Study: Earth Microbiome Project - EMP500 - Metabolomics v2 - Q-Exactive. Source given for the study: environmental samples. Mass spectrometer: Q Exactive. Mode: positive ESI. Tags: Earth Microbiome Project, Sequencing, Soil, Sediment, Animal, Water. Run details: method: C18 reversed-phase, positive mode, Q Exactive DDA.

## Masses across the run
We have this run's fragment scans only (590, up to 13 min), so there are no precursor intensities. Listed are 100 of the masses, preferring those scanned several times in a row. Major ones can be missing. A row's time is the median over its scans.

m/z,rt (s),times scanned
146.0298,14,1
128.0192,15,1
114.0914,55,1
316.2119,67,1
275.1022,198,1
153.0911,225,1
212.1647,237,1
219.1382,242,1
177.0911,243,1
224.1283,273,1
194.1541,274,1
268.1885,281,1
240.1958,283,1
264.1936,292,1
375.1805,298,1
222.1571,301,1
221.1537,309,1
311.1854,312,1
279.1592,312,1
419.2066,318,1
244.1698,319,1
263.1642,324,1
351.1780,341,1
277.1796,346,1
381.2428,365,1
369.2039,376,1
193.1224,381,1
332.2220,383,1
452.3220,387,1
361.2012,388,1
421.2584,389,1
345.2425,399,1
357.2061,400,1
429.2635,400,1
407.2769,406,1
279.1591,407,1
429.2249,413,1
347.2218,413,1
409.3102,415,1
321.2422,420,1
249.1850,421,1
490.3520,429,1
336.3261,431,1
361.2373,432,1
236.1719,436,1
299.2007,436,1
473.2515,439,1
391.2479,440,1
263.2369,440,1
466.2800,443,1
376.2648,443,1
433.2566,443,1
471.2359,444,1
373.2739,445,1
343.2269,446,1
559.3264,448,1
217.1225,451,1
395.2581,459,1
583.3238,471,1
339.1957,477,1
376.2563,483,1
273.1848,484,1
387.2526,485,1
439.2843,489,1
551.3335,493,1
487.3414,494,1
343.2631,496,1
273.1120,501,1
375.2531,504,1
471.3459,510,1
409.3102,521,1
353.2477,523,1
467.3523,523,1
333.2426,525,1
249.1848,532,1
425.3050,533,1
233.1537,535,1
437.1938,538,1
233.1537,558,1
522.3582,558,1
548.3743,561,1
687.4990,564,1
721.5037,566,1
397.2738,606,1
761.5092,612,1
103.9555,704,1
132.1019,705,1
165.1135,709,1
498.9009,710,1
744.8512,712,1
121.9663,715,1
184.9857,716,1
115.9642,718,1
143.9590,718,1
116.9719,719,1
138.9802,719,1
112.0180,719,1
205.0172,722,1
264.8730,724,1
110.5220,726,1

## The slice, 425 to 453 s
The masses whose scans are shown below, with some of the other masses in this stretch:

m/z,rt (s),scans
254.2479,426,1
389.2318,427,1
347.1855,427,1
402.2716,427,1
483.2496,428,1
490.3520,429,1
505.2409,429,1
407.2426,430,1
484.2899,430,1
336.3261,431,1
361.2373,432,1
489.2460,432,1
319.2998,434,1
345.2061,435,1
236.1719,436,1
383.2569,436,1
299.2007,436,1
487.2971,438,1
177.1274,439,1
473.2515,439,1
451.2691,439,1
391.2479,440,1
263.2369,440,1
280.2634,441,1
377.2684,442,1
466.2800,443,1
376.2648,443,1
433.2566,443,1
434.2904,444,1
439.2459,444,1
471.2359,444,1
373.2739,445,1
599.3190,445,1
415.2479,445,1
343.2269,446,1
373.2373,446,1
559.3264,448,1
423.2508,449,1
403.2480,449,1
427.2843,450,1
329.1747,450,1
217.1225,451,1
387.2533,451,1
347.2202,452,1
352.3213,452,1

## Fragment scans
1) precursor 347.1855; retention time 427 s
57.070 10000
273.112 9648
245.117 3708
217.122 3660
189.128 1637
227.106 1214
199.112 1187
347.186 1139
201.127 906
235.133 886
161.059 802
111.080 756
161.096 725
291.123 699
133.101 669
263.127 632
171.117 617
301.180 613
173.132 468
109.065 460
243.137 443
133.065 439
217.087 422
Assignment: Ion formula C20H27O5+; adduct and structure open. Confidence 1.00.
Fragment ions:
- 57.070 C4H9+
- 109.065 C7H9O+
- 111.080 C7H11O+
- 133.065 C9H9O+
- 133.101 C10H13+
- 161.059 C10H9O2+ (loss of C10H18O3)
- 161.096 C11H13O+ (loss of C9H14O4)
- 171.117 C13H15+ (loss of C7H12O5)
- 173.132 C13H17+ (loss of C7H10O5)
- 189.128 C13H17O+ (loss of C7H10O4)
- 199.112 C14H15O+ (loss of C6H12O4)
- 201.127 C14H17O+ (loss of C6H10O4)
- 217.122 C14H17O2+ (loss of C6H10O3)
- 227.106 C15H15O2+ (loss of C5H12O3)
- 235.133 C14H19O3+ (loss of C6H8O2)
- 243.137 C16H19O2+ (loss of C4H8O3)
- 245.117 C15H17O3+ (loss of C5H10O2)
- 263.127 C15H19O4+ (loss of C5H8O)
- 273.112 C16H17O4+ (loss of C4H10O)
- 291.123 C16H19O5+ (loss of C4H8)
- 301.180 C19H25O3+ (loss of CH2O2)
- 347.186 C20H27O5+ precursor

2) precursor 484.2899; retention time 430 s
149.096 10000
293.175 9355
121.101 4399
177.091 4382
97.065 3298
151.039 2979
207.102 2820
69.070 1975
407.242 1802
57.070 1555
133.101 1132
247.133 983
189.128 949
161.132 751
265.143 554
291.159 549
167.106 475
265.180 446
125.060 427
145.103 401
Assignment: C25H42NO8+; most likely C25H38O8 as [M+NH4]+. No structure assigned. Confidence 0.92.
Fragment ions:
- 57.070 C4H9+
- 69.070 C5H9+
- 97.065 C6H9O+
- 121.101 C9H13+
- 125.060 C7H9O2+
- 133.101 C10H13+
- 149.096 C10H13O+
- 151.039 C8H7O3+
- 161.132 C12H17+
- 167.106 C10H15O2+
- 177.091 C11H13O2+
- 189.128 C13H17O+
- 207.102 C12H15O3+
- 247.133 C15H19O3+
- 265.143 C15H21O4+
- 265.180 C16H25O3+
- 291.159 C17H23O4+ (loss of C8H19NO4)
- 293.175 C17H25O4+ (loss of C8H17NO4)
- 407.242 C23H35O6+ (loss of C2H7NO2)

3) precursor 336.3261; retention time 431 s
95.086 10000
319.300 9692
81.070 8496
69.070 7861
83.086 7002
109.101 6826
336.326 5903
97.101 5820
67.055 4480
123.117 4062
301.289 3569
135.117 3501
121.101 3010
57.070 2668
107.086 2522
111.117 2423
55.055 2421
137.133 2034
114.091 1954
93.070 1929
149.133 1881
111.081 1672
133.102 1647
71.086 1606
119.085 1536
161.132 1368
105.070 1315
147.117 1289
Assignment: A weak lead: FA 22:2 amide, C22H41NO, [M+H]+. Confidence 0.92.
Fragment ions:
- 55.055 C4H7+
- 57.070 C4H9+
- 67.055 C5H7+
- 69.070 C5H9+
- 71.086 C5H11+
- 81.070 C6H9+
- 83.086 C6H11+
- 93.070 C7H9+
- 95.086 C7H11+
- 97.101 C7H13+
- 105.070 C8H9+
- 107.086 C8H11+
- 109.101 C8H13+
- 111.081 C7H11O+
- 111.117 C8H15+
- 114.091 C6H12NO+
- 119.085 C9H11+
- 121.101 C9H13+
- 123.117 C9H15+
- 133.102 C10H13+
- 135.117 C10H15+
- 137.133 C10H17+ (loss of C12H25NO)
- 147.117 C11H15+
- 149.133 C11H17+ (loss of C11H25NO)
- 161.132 C12H17+
- 301.289 C22H37+ (loss of H2O + NH3)
- 319.300 C22H39O+ (loss of NH3)
- 336.326 C22H42NO+ precursor

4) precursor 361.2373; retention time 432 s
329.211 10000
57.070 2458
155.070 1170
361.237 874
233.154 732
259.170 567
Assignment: C22H33O4+; most likely C22H32O4 as [M+H]+. No structure assigned. Confidence 0.98.
Fragment ions:
- 57.070 C4H9+
- 155.070 C8H11O3+
- 233.154 C15H21O2+ (loss of C7H12O2)
- 259.170 C17H23O2+ (loss of C5H10O2)
- 329.211 C21H29O3+ (loss of CH4O)
- 361.237 C22H33O4+ precursor

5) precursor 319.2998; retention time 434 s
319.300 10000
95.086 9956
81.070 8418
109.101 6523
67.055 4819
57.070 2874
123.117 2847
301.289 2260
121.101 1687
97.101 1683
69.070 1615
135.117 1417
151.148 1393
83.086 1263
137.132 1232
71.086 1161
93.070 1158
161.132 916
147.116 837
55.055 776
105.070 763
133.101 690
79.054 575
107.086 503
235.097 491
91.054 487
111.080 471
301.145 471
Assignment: Appears at about the same time as scan 3, and the two masses fit one molecule, C22H41NO, as [M+H]+ there and [M+H-NH3]+ here. That would make the ion C22H39O+.
Fragment ions:
- 55.055 C4H7+
- 57.070 C4H9+
- 67.055 C5H7+
- 69.070 C5H9+
- 71.086 C5H11+
- 79.054 C6H7+
- 81.070 C6H9+
- 83.086 C6H11+
- 91.054 C7H7+
- 93.070 C7H9+
- 95.086 C7H11+
- 97.101 C7H13+
- 105.070 C8H9+
- 107.086 C8H11+
- 109.101 C8H13+
- 111.080 C7H11O+
- 121.101 C9H13+ (loss of C13H26O)
- 123.117 C9H15+ (loss of C13H24O)
- 133.101 C10H13+ (loss of C12H26O)
- 135.117 C10H15+ (loss of C12H24O)
- 137.132 C10H17+ (loss of C12H22O)
- 147.116 C11H15+ (loss of C11H24O)
- 151.148 C11H19+ (loss of C11H20O)
- 161.132 C12H17+ (loss of C10H22O)
- 301.289 C22H37+ (loss of H2O)
- 319.300 C22H39O+ precursor

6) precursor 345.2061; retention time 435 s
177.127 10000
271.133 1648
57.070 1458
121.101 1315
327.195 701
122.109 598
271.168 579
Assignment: C21H29O4+; most likely C21H28O4 as [M+H]+. No structure assigned. Confidence 0.79.
Fragment ions:
- 57.070 C4H9+
- 121.101 C9H13+
- 177.127 C12H17O+ (loss of C9H12O3)
- 271.133 C17H19O3+ (loss of C4H10O)
- 271.168 C18H23O2+ (loss of C3H6O2)
- 327.195 C21H27O3+ (loss of H2O)

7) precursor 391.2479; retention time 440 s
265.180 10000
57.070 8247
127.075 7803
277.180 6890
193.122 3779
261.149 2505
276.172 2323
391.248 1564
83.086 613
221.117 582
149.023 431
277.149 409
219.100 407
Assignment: C23H35O5+; most likely C23H34O5 as [M+H]+. No structure assigned. Confidence 0.86.
Fragment ions:
- 57.070 C4H9+
- 83.086 C6H11+
- 127.075 C7H11O2+
- 149.023 C8H5O3+
- 193.122 C12H17O2+ (loss of C11H18O3)
- 221.117 C13H17O3+ (loss of C10H18O2)
- 261.149 C16H21O3+ (loss of C7H14O2)
- 265.180 C16H25O3+ (loss of C7H10O2)
- 276.172 C17H24O3+•
- 277.180 C17H25O3+ (loss of C6H10O2)
- 391.248 C23H35O5+ precursor

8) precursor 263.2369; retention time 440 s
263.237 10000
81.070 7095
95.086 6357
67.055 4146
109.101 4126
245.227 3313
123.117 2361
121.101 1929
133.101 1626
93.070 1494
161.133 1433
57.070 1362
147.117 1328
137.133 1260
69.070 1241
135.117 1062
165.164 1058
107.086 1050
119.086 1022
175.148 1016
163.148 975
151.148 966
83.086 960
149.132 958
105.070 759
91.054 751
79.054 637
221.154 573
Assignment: Ion formula C18H31O+; adduct and structure open. Confidence 1.00. Likely class: Fatty Acyls.
Fragment ions:
- 57.070 C4H9+
- 67.055 C5H7+ (loss of C13H24O)
- 69.070 C5H9+ (loss of C13H22O)
- 79.054 C6H7+ (loss of C12H24O)
- 81.070 C6H9+ (loss of C12H22O)
- 83.086 C6H11+ (loss of C12H20O)
- 91.054 C7H7+ (loss of C11H24O)
- 93.070 C7H9+ (loss of C11H22O)
- 95.086 C7H11+ (loss of C11H20O)
- 105.070 C8H9+ (loss of C10H22O)
- 107.086 C8H11+ (loss of C10H20O)
- 109.101 C8H13+ (loss of C10H18O)
- 119.086 C9H11+ (loss of C9H20O)
- 121.101 C9H13+ (loss of C9H18O)
- 123.117 C9H15+ (loss of C9H16O)
- 133.101 C10H13+ (loss of C8H18O)
- 135.117 C10H15+ (loss of C8H16O)
- 137.133 C10H17+ (loss of C8H14O)
- 147.117 C11H15+ (loss of C7H16O)
- 149.132 C11H17+ (loss of C7H14O)
- 151.148 C11H19+ (loss of C7H12O)
- 161.133 C12H17+ (loss of C6H14O)
- 163.148 C12H19+ (loss of C6H12O)
- 165.164 C12H21+ (loss of C6H10O)
- 175.148 C13H19+ (loss of C5H12O)
- 245.227 C18H29+ (loss of H2O)
- 263.237 C18H31O+ precursor

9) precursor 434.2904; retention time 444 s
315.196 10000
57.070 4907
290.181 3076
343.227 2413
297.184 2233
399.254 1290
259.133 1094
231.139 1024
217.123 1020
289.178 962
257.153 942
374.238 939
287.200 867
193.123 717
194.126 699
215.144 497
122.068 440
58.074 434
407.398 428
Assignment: C25H40NO5+; most likely C25H36O5 as [M+NH4]+. No structure assigned. Confidence 0.96.
Fragment ions:
- 57.070 C4H9+
- 193.123 C12H17O2+
- 217.123 C14H17O2+
- 257.153 C17H21O2+ (loss of C8H19NO3)
- 259.133 C16H19O3+ (loss of C9H21NO2)
- 287.200 C19H27O2+ (loss of C6H13NO3)
- 315.196 C20H27O3+ (loss of C5H13NO2)
- 343.227 C22H31O3+ (loss of C3H9NO2)
- 399.254 C25H35O4+ (loss of H2O + NH3)

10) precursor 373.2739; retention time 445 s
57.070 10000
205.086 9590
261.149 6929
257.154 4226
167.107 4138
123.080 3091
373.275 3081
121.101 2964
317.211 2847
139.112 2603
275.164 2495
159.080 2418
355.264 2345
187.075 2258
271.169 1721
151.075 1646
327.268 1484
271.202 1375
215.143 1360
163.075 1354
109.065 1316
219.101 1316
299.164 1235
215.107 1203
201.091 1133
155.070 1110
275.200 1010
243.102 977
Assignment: Ion formula C24H37O3+; adduct and structure open. Confidence 0.99.
Fragment ions:
- 57.070 C4H9+
- 109.065 C7H9O+
- 121.101 C9H13+
- 123.080 C8H11O+
- 139.112 C9H15O+
- 151.075 C9H11O2+
- 155.070 C8H11O3+
- 159.080 C11H11O+
- 163.075 C10H11O2+
- 167.107 C10H15O2+
- 187.075 C12H11O2+ (loss of C12H26O)
- 201.091 C13H13O2+ (loss of C11H24O)
- 205.086 C12H13O3+ (loss of C12H24)
- 215.107 C14H15O2+ (loss of C10H22O)
- 215.143 C15H19O+ (loss of C9H18O2)
- 219.101 C13H15O3+ (loss of C11H22)
- 257.154 C17H21O2+ (loss of C7H16O)
- 261.149 C16H21O3+ (loss of C8H16)
- 271.169 C18H23O2+ (loss of C6H14O)
- 275.164 C17H23O3+ (loss of C7H14)
- 275.200 C18H27O2+ (loss of C6H10O)
- 317.211 C20H29O3+ (loss of C4H8)
- 327.268 C23H35O+ (loss of CH2O2)
- 355.264 C24H35O2+ (loss of H2O)
- 373.275 C24H37O3+ precursor

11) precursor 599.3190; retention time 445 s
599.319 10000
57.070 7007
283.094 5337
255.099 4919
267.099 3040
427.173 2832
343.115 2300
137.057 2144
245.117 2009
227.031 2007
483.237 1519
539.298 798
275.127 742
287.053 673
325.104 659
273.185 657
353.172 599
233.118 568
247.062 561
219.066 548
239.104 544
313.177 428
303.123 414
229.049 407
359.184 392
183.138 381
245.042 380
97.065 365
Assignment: C32H48NaO9+; most likely C32H48O9 as [M+Na]+. No structure assigned. Confidence 0.96.
Fragment ions:
- 57.070 C4H9+
- 97.065 C6H9O+
- 137.057 C6H10NaO2+
- 183.138 C11H19O2+
- 219.066 C12H11O4+
- 227.031 C11H8NaO4+
- 229.049 C13H9O4+
- 233.118 C14H17O3+
- 239.104 C14H16NaO2+
- 245.042 C11H10NaO5+
- 245.117 C15H17O3+
- 255.099 C14H16NaO3+
- 267.099 C15H16NaO3+
- 273.185 C18H25O2+
- 283.094 C15H16NaO4+
- 287.053 C13H12NaO6+
- 303.123 C17H19O5+
- 313.177 C18H26NaO3+
- 325.104 C17H18NaO5+
- 343.115 C17H20NaO6+
- 353.172 C20H26NaO4+
- 359.184 C21H27O5+
- 427.173 C22H28NaO7+ (loss of C10H20O2)
- 483.237 C26H36NaO7+ (loss of C6H12O2)
- 539.298 C30H44NaO7+ (loss of C2H4O2)
- 599.319 C32H48NaO9+ precursor

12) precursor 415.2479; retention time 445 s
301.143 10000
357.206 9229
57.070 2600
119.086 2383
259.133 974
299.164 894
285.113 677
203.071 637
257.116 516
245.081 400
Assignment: Best ion formula, uncertain: C25H35O5+. Confidence 0.52.
Fragment ions:
- 57.070 C4H9+
- 119.086 C9H11+
- 203.071 C12H11O3+
- 245.081 C14H13O4+ (loss of C11H22O)
- 257.116 C16H17O3+ (loss of C9H18O2)
- 259.133 C16H19O3+ (loss of C9H16O2)
- 285.113 C17H17O4+ (loss of C8H18O)
- 299.164 C19H23O3+ (loss of C6H12O2)
- 301.143 C18H21O4+ (loss of C7H14O)
- 357.206 C22H29O4+ (loss of C3H6O)

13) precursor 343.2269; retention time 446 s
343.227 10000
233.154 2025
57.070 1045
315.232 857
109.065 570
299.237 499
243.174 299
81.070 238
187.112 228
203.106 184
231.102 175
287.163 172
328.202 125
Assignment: Ion formula C22H31O3+; adduct and structure open. Confidence 1.00.
Fragment ions:
- 57.070 C4H9+
- 81.070 C6H9+
- 109.065 C7H9O+
- 187.112 C13H15O+ (loss of C9H16O2)
- 203.106 C13H15O2+ (loss of C9H16O)
- 231.102 C14H15O3+ (loss of C8H16)
- 233.154 C15H21O2+ (loss of C7H10O)
- 243.174 C17H23O+ (loss of C5H8O2)
- 299.237 C21H31O+ (loss of CO2)
- 315.232 C21H31O2+ (loss of CO)
- 343.227 C22H31O3+ precursor

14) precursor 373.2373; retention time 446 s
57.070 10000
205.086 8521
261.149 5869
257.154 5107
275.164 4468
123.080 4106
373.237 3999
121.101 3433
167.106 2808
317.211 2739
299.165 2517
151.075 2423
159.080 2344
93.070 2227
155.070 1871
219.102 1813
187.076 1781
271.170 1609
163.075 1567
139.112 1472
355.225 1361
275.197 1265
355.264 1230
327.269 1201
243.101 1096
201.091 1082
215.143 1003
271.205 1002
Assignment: Ion formula C23H33O4+; adduct and structure open. Confidence 0.98.
Fragment ions:
- 57.070 C4H9+
- 93.070 C7H9+
- 121.101 C9H13+
- 123.080 C8H11O+
- 139.112 C9H15O+
- 151.075 C9H11O2+
- 155.070 C8H11O3+
- 159.080 C11H11O+
- 163.075 C10H11O2+
- 167.106 C10H15O2+
- 187.076 C12H11O2+ (loss of C11H22O2)
- 201.091 C13H13O2+ (loss of C10H20O2)
- 205.086 C12H13O3+ (loss of C11H20O)
- 215.143 C15H19O+ (loss of C8H14O3)
- 219.102 C13H15O3+ (loss of C10H18O)
- 243.101 C15H15O3+ (loss of C8H18O)
- 257.154 C17H21O2+ (loss of C6H12O2)
- 261.149 C16H21O3+ (loss of C7H12O)
- 271.170 C18H23O2+ (loss of C5H10O2)
- 271.205 C19H27O+ (loss of C4H6O3)
- 275.164 C17H23O3+ (loss of C6H10O)
- 299.165 C19H23O3+ (loss of C4H10O)
- 317.211 C20H29O3+ (loss of C3H4O)
- 373.237 C23H33O4+ precursor

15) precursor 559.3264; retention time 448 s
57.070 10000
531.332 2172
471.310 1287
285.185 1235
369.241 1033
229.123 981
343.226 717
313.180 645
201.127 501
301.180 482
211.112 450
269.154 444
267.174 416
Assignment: Ion formula C32H47O8+; adduct and structure open. Confidence 0.97.
Fragment ions:
- 57.070 C4H9+
- 201.127 C14H17O+
- 211.112 C15H15O+
- 229.123 C15H17O2+
- 267.174 C19H23O+
- 269.154 C18H21O2+
- 285.185 C19H25O2+
- 301.180 C19H25O3+
- 313.180 C20H25O3+
- 343.226 C22H31O3+
- 369.241 C24H33O3+ (loss of C8H14O5)
- 471.310 C29H43O5+ (loss of C3H4O3)
- 531.332 C31H47O7+ (loss of CO)

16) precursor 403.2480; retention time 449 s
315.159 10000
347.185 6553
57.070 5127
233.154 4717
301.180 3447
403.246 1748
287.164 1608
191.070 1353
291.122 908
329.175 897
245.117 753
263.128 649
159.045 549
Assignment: C24H35O5+; most likely C24H34O5 as [M+H]+. No structure assigned. Confidence 0.87. Likely class: Benzene and substituted derivatives.
Fragment ions:
- 57.070 C4H9+
- 159.045 C10H7O2+
- 191.070 C11H11O3+
- 233.154 C15H21O2+ (loss of C9H14O3)
- 245.117 C15H17O3+ (loss of C9H18O2)
- 263.128 C15H19O4+ (loss of C9H16O)
- 287.164 C18H23O3+ (loss of C6H12O2)
- 291.122 C16H19O5+ (loss of C8H16)
- 301.180 C19H25O3+ (loss of C5H10O2)
- 315.159 C19H23O4+ (loss of C5H12O)
- 329.175 C20H25O4+ (loss of C4H10O)
- 347.185 C20H27O5+ (loss of C4H8)
- 403.246 C24H35O5+ precursor

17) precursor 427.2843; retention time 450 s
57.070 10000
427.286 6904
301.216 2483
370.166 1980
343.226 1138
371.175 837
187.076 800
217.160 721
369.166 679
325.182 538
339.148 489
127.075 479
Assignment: Ion formula C27H39O4+; adduct and structure open. Confidence 0.95.
Fragment ions:
- 57.070 C4H9+
- 127.075 C7H11O2+
- 187.076 C12H11O2+
- 217.160 C15H21O+
- 301.216 C20H29O2+ (loss of C7H10O2)
- 343.226 C22H31O3+ (loss of C5H8O)
- 427.286 C27H39O4+ precursor

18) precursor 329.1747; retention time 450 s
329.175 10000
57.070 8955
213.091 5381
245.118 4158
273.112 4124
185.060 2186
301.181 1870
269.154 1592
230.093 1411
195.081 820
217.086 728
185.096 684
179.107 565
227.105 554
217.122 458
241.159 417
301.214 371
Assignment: Best ion formula, uncertain: C20H25O4+. May be an in-source fragment. Confidence 0.59.
Fragment ions:
- 57.070 C4H9+
- 179.107 C11H15O2+ (loss of C9H10O2)
- 185.060 C12H9O2+ (loss of C8H16O2)
- 185.096 C13H13O+ (loss of C7H12O3)
- 195.081 C14H11O+ (loss of C6H14O3)
- 213.091 C14H13O2+ (loss of C6H12O2)
- 217.086 C13H13O3+ (loss of C7H12O)
- 217.122 C14H17O2+ (loss of C6H8O2)
- 230.093 C14H14O3+•
- 241.159 C17H21O+ (loss of C3H4O3)
- 245.118 C15H17O3+ (loss of C5H8O)
- 269.154 C18H21O2+ (loss of C2H4O2)
- 273.112 C16H17O4+ (loss of C4H8)
- 329.175 C20H25O4+ precursor

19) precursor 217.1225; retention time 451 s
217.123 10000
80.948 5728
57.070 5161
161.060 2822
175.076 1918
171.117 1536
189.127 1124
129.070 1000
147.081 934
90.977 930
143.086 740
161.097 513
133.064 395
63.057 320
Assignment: Ion formula C14H17O2+; adduct and structure open. Confidence 1.00.
Fragment ions:
- 57.070 C4H9+ (loss of C10H8O2)
- 129.070 C10H9+ (loss of C4H8O2)
- 133.064 C9H9O+ (loss of C5H8O)
- 143.086 C11H11+ (loss of C3H6O2)
- 161.060 C10H9O2+ (loss of C4H8)
- 161.097 C11H13O+ (loss of C3H4O)
- 171.117 C13H15+ (loss of CH2O2)
- 175.076 C11H11O2+ (loss of C3H6)
- 189.127 C13H17O+ (loss of CO)
- 217.123 C14H17O2+ precursor

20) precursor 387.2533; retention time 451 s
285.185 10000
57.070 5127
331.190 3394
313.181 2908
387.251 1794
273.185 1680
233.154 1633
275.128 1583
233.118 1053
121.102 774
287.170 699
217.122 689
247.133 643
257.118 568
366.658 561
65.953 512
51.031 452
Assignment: Ion formula C24H35O4+; adduct and structure open. Confidence 0.94.
Fragment ions:
- 57.070 C4H9+
- 121.102 C9H13+
- 217.122 C14H17O2+ (loss of C10H18O2)
- 233.118 C14H17O3+ (loss of C10H18O)
- 233.154 C15H21O2+ (loss of C9H14O2)
- 247.133 C15H19O3+ (loss of C9H16O)
- 257.118 C16H17O3+ (loss of C8H18O)
- 273.185 C18H25O2+ (loss of C6H10O2)
- 275.128 C16H19O4+ (loss of C8H16)
- 285.185 C19H25O2+ (loss of C5H10O2)
- 313.181 C20H25O3+ (loss of C4H10O)
- 331.190 C20H27O4+ (loss of C4H8)
- 387.251 C24H35O4+ precursor

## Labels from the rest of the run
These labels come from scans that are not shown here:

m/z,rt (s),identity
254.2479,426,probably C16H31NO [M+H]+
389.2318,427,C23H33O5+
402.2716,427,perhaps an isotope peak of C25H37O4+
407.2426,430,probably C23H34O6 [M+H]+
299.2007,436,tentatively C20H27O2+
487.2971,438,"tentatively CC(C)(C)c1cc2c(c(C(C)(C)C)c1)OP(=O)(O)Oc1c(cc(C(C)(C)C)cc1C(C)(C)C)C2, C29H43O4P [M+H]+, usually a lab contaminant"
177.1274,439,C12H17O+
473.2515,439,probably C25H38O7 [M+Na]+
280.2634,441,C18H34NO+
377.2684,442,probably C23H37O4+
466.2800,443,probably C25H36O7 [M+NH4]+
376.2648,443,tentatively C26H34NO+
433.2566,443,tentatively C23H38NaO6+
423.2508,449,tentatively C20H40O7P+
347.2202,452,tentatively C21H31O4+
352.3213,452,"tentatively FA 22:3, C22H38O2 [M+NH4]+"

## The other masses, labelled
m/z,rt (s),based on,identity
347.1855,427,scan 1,C20H27O5+
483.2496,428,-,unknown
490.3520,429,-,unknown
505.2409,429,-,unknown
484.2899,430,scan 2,probably C25H38O8 [M+NH4]+
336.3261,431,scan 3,"tentatively FA 22:2 amide, C22H41NO [M+H]+, usually a lab contaminant"
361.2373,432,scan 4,probably C22H32O4 [M+H]+
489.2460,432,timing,probably [M+Na]+ of the molecule that gives 484.2899 (C25H38O8)
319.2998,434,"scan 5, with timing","probably [M+H-NH3]+ of the molecule that gives 336.3261 (tentatively FA 22:2 amide), usually a lab contaminant"
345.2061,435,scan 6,probably C21H28O4 [M+H]+
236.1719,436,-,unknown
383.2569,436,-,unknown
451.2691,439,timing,probably [M+H]+ of the molecule that gives 473.2515 (C25H38O7)
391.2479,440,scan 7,probably C23H34O5 [M+H]+
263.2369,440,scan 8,C18H31O+
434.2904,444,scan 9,probably C25H36O5 [M+NH4]+
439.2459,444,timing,probably [M+Na]+ of the molecule that gives 434.2904 (C25H36O5)
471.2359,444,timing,probably [M+Na]+ of the molecule that gives 466.2800 (C25H36O7)
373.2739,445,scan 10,C24H37O3+
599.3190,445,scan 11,probably C32H48O9 [M+Na]+
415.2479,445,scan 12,tentatively C25H35O5+
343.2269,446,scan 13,C22H31O3+
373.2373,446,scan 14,C23H33O4+
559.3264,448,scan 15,C32H47O8+
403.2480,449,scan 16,probably C24H34O5 [M+H]+
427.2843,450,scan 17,C27H39O4+
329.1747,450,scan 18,tentatively C20H25O4+
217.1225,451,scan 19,C14H17O2+
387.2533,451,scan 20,C24H35O4+

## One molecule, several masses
- At 430 s, 2 masses probably come from one molecule, C25H38O8: 484.2899 [M+NH4]+ and 489.2460 [M+Na]+.
- At 431 s, 2 masses probably come from one molecule, tentatively FA 22:2 amide (C22H41NO), usually a lab contaminant: 336.3261 [M+H]+ and 319.2998 [M+H-NH3]+.
- At 439 s, 2 masses probably come from one molecule, C25H38O7: 473.2515 [M+Na]+ and 451.2691 [M+H]+.
- At 443 s, 2 masses probably come from one molecule, C25H36O7: 466.2800 [M+NH4]+ and 471.2359 [M+Na]+.
- At 444 s, 2 masses probably come from one molecule, C25H36O5: 434.2904 [M+NH4]+ and 439.2459 [M+Na]+.